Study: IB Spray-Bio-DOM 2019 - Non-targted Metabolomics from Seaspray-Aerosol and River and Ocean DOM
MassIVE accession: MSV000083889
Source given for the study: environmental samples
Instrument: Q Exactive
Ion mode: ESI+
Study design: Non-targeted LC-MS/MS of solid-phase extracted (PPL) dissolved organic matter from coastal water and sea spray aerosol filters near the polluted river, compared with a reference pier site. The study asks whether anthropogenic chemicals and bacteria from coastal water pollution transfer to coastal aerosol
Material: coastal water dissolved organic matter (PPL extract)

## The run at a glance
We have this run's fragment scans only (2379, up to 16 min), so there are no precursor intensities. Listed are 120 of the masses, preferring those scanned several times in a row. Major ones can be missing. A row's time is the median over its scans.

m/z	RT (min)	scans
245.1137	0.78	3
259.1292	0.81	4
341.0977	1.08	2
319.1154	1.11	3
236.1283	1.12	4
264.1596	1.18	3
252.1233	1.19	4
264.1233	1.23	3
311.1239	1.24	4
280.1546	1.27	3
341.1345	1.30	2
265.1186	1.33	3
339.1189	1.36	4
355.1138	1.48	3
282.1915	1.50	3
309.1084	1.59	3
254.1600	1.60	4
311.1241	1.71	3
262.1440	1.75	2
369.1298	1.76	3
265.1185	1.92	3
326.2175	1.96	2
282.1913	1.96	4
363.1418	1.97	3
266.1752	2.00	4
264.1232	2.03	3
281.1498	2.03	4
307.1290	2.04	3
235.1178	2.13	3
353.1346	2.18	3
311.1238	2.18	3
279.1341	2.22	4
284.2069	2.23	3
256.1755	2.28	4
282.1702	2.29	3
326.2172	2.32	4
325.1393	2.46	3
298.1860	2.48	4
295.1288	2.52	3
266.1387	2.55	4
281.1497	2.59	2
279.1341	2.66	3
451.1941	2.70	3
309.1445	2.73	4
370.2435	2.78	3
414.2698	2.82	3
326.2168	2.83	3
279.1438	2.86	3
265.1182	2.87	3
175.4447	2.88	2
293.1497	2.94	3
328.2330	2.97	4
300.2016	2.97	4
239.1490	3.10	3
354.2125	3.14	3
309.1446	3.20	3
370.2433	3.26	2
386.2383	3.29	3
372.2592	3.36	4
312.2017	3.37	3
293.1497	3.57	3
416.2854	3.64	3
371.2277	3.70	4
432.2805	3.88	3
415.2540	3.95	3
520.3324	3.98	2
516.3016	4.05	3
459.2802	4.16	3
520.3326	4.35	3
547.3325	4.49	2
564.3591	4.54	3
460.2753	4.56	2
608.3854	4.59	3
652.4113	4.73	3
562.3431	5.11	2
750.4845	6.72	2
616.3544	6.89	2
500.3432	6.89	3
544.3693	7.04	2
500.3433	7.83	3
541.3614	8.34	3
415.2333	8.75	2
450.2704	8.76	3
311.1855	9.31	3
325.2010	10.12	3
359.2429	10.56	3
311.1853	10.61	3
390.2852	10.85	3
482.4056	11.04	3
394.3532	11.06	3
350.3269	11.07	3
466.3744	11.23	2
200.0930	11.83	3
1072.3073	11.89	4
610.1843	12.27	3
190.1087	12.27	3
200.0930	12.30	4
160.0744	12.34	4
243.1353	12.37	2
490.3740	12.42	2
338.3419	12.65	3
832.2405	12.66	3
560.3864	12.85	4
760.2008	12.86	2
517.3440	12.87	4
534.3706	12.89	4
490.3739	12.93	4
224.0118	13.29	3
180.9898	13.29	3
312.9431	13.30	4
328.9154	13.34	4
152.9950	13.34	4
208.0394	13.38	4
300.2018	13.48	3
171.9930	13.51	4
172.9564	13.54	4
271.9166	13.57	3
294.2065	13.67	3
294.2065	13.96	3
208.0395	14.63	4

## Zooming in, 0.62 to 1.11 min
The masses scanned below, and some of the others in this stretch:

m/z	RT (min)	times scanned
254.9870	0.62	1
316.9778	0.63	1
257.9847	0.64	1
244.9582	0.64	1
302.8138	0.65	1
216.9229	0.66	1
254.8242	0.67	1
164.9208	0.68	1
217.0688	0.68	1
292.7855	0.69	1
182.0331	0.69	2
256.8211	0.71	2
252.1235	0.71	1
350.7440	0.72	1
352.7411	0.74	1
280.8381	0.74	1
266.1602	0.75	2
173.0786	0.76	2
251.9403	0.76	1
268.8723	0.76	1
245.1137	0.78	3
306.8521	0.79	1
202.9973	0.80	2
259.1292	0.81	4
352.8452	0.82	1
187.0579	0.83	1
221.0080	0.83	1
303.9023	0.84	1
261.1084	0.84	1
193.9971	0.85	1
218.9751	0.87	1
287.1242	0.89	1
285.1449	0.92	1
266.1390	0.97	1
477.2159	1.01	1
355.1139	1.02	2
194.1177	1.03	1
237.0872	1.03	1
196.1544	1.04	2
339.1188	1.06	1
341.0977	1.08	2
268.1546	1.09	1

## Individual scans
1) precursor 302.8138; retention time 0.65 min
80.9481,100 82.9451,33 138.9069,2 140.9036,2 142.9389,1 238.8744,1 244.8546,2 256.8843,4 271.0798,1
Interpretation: Likely inorganic or metal-containing ion.

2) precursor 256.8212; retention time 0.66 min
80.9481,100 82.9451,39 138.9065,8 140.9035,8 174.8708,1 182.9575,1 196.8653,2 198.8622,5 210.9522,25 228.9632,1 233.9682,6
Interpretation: Likely inorganic or metal-containing ion.

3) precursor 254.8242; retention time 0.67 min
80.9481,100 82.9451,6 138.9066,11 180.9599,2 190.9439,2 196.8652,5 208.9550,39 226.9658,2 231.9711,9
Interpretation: Likely inorganic or metal-containing ion.

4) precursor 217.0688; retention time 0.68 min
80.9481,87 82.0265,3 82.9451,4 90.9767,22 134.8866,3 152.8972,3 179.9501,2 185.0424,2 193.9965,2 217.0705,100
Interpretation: Likely inorganic or metal-containing ion.

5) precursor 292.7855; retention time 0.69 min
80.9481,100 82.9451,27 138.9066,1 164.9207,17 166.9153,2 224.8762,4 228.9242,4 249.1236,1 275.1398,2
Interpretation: Likely inorganic or metal-containing ion.

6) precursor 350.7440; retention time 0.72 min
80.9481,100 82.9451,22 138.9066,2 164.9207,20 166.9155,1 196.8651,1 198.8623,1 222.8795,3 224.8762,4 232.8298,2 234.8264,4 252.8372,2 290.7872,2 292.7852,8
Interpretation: Likely inorganic or metal-containing ion.

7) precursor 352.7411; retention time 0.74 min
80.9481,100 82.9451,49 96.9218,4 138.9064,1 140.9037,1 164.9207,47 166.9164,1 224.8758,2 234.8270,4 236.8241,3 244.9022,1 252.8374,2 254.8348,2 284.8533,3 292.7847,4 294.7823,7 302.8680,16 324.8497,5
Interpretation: Likely inorganic or metal-containing ion.

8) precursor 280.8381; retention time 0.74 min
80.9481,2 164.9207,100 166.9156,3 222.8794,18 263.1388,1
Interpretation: Likely inorganic or metal-containing ion.

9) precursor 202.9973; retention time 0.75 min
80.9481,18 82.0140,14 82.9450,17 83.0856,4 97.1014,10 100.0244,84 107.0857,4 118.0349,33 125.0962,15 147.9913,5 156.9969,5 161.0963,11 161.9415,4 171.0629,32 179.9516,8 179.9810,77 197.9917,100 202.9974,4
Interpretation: Unknown.

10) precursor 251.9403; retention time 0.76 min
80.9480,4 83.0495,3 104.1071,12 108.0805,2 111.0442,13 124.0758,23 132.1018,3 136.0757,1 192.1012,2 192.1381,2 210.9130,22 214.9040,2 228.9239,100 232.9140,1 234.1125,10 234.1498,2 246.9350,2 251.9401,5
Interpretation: Likely inorganic or metal-containing ion.

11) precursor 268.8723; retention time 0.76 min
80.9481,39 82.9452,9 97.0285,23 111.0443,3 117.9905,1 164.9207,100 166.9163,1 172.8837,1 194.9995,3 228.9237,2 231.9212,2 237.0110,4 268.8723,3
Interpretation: Likely inorganic or metal-containing ion.

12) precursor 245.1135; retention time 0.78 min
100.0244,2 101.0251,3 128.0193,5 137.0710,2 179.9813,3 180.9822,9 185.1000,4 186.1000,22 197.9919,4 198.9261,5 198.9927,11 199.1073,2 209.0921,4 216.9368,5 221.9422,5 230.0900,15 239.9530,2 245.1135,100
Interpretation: Ion formula C10H17N2O5+; adduct and structure open. This scan alone may not settle the call.

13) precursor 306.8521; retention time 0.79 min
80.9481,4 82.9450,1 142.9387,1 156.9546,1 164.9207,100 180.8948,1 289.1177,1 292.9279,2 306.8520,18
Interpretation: Likely inorganic or metal-containing ion.

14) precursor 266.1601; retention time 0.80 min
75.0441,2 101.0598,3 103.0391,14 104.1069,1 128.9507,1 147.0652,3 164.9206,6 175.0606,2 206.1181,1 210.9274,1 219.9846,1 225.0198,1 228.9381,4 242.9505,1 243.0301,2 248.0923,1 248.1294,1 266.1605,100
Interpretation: Ion formula probably C11H24NO6+. The call may need more than this one scan.
Assigned peaks:
- 75.0441 C3H7O2+
- 101.0598 C5H9O2+
- 103.0391 C4H7O3+
- 147.0652 C6H11O4+
- 266.1605 C11H24NO6+ precursor

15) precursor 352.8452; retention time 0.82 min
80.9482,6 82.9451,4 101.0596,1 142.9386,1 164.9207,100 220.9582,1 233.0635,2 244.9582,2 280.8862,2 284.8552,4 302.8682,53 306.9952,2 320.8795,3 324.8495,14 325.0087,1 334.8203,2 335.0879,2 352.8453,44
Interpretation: Likely inorganic or metal-containing ion.

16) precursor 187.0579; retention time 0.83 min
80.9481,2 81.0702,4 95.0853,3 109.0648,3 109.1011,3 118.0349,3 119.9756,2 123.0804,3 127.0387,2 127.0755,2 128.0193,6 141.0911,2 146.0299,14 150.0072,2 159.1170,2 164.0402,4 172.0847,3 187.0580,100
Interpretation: Ion formula probably C6H12NaO5+. This scan alone may not settle the call.

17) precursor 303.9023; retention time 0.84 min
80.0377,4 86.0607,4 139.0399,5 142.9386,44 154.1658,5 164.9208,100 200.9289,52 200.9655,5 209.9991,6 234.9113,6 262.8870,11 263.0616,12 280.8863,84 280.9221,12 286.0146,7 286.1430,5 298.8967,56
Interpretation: Likely inorganic or metal-containing ion.

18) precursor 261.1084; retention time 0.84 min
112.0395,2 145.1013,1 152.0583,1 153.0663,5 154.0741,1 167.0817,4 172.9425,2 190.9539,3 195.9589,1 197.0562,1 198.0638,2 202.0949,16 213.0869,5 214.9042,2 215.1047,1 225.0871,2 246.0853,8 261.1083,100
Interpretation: Likely formula C10H16N2O6 ([M+H]+, ion C10H17N2O6+). Likely class: Carboxylic acids and derivatives.
Assigned peaks:
- 112.0395 C5H6NO2+
- 153.0663 C7H9N2O2+
- 167.0817 C8H11N2O2+ loss of C2H6O4
- 197.0562 C8H9N2O4+
- 198.0638 C8H10N2O4+•
- 213.0869 C9H13N2O4+ loss of CH4O2
- 225.0871 C10H13N2O4+ loss of 2 H2O
- 246.0853 C9H14N2O6+•
- 261.1083 C10H17N2O6+ precursor
Chance of each structure for C10H16N2O6 [M+H]+:
- 0.12 COC1=C(N)CC(O)(CO)C(O)C1=NCC(=O)O (in silico)
- 0.07 COC1=C(N)C(O)C(O)(CO)CC1=NCC(=O)O (in silico)
- 0.81 something else

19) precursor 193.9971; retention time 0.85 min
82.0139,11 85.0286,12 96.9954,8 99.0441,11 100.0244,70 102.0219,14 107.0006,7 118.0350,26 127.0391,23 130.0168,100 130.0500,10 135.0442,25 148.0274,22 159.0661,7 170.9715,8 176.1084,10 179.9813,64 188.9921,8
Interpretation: Fragments with one fitting formula: 127.0391 C6H7O3+.

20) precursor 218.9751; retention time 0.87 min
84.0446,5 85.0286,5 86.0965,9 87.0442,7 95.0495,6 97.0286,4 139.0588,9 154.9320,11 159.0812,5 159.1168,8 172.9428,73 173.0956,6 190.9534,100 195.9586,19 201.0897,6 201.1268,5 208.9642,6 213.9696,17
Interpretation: Likely inorganic or metal-containing ion.

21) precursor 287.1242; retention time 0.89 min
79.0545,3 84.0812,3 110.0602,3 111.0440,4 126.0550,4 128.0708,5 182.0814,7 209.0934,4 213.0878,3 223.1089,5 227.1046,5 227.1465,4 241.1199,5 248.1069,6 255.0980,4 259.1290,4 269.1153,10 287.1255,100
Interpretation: Losses from the precursor: CO to 259.1290, CH4O to 255.0980, CH2O2 to 241.1199, CH2O2 + H2O to 223.1089. Fragments with one fitting formula: 128.0708 C6H10NO2+, 126.0550 C6H8NO2+, 111.0440 C6H7O2+, 110.0602 C6H8NO+, 84.0812 C5H10N+, 79.0545 C6H7+.

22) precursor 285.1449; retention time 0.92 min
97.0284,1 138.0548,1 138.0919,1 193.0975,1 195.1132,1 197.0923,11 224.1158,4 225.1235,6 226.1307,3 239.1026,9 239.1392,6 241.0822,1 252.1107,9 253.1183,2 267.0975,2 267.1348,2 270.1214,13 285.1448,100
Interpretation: Likely Palythene, CC=CNC1=C(OC)C(=NCC(=O)O)CC(O)(CO)C1 (C13H20N2O5, [M+H]+). Likely class: Carboxylic acids and derivatives.
Assigned peaks:
- 97.0284 C5H5O2+
- 138.0548 C7H8NO2+
- 138.0919 C8H12NO+
- 193.0975 C10H13N2O2+ loss of C3H8O3
- 195.1132 C10H15N2O2+ loss of C3H6O3
- 197.0923 C9H13N2O3+ loss of C4H8O2
- 224.1158 C11H16N2O3+•
- 225.1235 C11H17N2O3+ loss of C2H4O2
- 226.1307 C11H18N2O3+•
- 239.1026 C11H15N2O4+ loss of C2H6O
- 239.1392 C12H19N2O3+ loss of CH2O2
- 241.0822 C10H13N2O5+ loss of C3H8
- 252.1107 C12H16N2O4+•
- 253.1183 C12H17N2O4+ loss of CH4O
- 267.1348 C13H19N2O4+ loss of H2O
- 270.1214 C12H18N2O5+•
- 285.1448 C13H21N2O5+ precursor
Chance of each structure for C13H20N2O5 [M+H]+:
- 0.75 Palythene, CC=CNC1=C(OC)C(=NCC(=O)O)CC(O)(CO)C1
- 0.25 something else

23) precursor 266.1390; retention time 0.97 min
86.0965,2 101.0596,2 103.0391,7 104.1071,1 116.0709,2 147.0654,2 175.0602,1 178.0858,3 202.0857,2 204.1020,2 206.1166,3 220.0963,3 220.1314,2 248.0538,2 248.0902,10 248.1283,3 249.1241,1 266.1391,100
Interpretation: Ion formula probably C14H20NO4+.
Assigned peaks:
- 86.0965 C5H12N+
- 101.0596 C5H9O2+
- 103.0391 C4H7O3+
- 104.1071 C5H14NO+
- 116.0709 C5H10NO2+
- 147.0654 C6H11O4+
- 178.0858 C10H12NO2+ loss of C4H8O2
- 202.0857 C12H12NO2+
- 204.1020 C12H14NO2+ loss of C2H6O2
- 220.0963 C12H14NO3+ loss of C2H6O
- 248.1283 C14H18NO3+ loss of H2O
- 266.1391 C14H20NO4+ precursor

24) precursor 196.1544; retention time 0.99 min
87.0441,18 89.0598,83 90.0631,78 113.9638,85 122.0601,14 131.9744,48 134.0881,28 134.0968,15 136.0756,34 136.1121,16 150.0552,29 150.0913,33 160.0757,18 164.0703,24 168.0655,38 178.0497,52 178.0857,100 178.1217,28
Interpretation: Ion formula C8H22NO4+; adduct and structure open. This ion alone may not settle the call.

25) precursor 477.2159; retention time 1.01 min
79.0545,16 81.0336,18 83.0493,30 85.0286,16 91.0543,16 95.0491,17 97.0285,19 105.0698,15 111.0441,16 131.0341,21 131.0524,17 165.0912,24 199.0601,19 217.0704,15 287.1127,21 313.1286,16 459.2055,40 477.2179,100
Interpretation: Losses from the precursor: H2O to 459.2055. Fragments with one fitting formula: 165.0912 C10H13O2+, 131.0341 C5H7O4+, 111.0441 C6H7O2+, 105.0698 C8H9+, 97.0285 C5H5O2+, 95.0491 C6H7O+, 91.0543 C7H7+, 85.0286 C4H5O2+, 83.0493 C5H7O+, 81.0336 C5H5O+, 79.0545 C6H7+. Formula candidates: C22H37O9S+ 0.25.

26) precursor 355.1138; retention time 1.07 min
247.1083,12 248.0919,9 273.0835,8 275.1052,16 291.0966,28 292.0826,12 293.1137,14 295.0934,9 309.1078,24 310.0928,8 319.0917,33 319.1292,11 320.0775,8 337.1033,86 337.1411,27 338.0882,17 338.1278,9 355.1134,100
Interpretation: Likely formula C15H18N2O8 ([M+H]+, ion C15H19N2O8+).
Assigned peaks:
- 247.1083 C13H15N2O3+
- 248.0919 C13H14NO4+
- 292.0826 C14H14NO6+ loss of CH5NO2
- 293.1137 C14H17N2O5+ loss of CH2O3
- 295.0934 C13H15N2O6+ loss of C2H4O2
- 309.1078 C14H17N2O6+ loss of CH2O2
- 310.0928 C14H16NO7+ loss of CH3NO
- 319.0917 C15H15N2O6+ loss of 2 H2O
- 320.0775 C15H14NO7+ loss of H2O + NH3
- 337.1033 C15H17N2O7+ loss of H2O
- 338.0882 C15H16NO8+ loss of NH3
- 355.1134 C15H19N2O8+ precursor

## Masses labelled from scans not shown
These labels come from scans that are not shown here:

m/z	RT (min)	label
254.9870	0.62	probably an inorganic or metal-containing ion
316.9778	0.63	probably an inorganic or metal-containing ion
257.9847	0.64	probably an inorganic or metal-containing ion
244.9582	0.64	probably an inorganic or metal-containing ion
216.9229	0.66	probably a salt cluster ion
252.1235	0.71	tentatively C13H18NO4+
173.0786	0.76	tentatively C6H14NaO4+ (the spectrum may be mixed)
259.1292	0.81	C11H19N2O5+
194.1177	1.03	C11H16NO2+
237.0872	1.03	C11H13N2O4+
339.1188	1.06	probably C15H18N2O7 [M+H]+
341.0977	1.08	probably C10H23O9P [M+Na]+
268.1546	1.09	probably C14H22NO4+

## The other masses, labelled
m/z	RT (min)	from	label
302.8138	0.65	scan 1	probably an inorganic or metal-containing ion
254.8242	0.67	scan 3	probably an inorganic or metal-containing ion
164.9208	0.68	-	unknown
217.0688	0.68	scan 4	probably an inorganic or metal-containing ion
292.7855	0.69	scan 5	probably an inorganic or metal-containing ion
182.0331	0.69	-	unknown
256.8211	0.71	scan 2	probably an inorganic or metal-containing ion
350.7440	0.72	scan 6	probably an inorganic or metal-containing ion
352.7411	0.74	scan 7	probably an inorganic or metal-containing ion
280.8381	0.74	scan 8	probably an inorganic or metal-containing ion
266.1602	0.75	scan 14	tentatively C11H24NO6+
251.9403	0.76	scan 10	probably an inorganic or metal-containing ion
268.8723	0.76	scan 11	probably an inorganic or metal-containing ion
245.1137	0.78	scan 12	probably C10H17N2O5+
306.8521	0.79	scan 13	probably an inorganic or metal-containing ion
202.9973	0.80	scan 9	unknown
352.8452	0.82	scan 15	probably an inorganic or metal-containing ion
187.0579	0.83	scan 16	tentatively C6H12NaO5+
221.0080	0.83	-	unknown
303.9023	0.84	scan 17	probably an inorganic or metal-containing ion
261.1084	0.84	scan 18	probably C10H16N2O6 [M+H]+
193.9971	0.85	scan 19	unknown
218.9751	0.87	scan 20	probably an inorganic or metal-containing ion
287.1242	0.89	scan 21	unknown
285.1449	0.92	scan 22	likely Palythene, C13H20N2O5 [M+H]+
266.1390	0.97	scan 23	tentatively C14H20NO4+
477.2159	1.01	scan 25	unknown
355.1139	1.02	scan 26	probably C15H18N2O8 [M+H]+
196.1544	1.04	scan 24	probably C8H22NO4+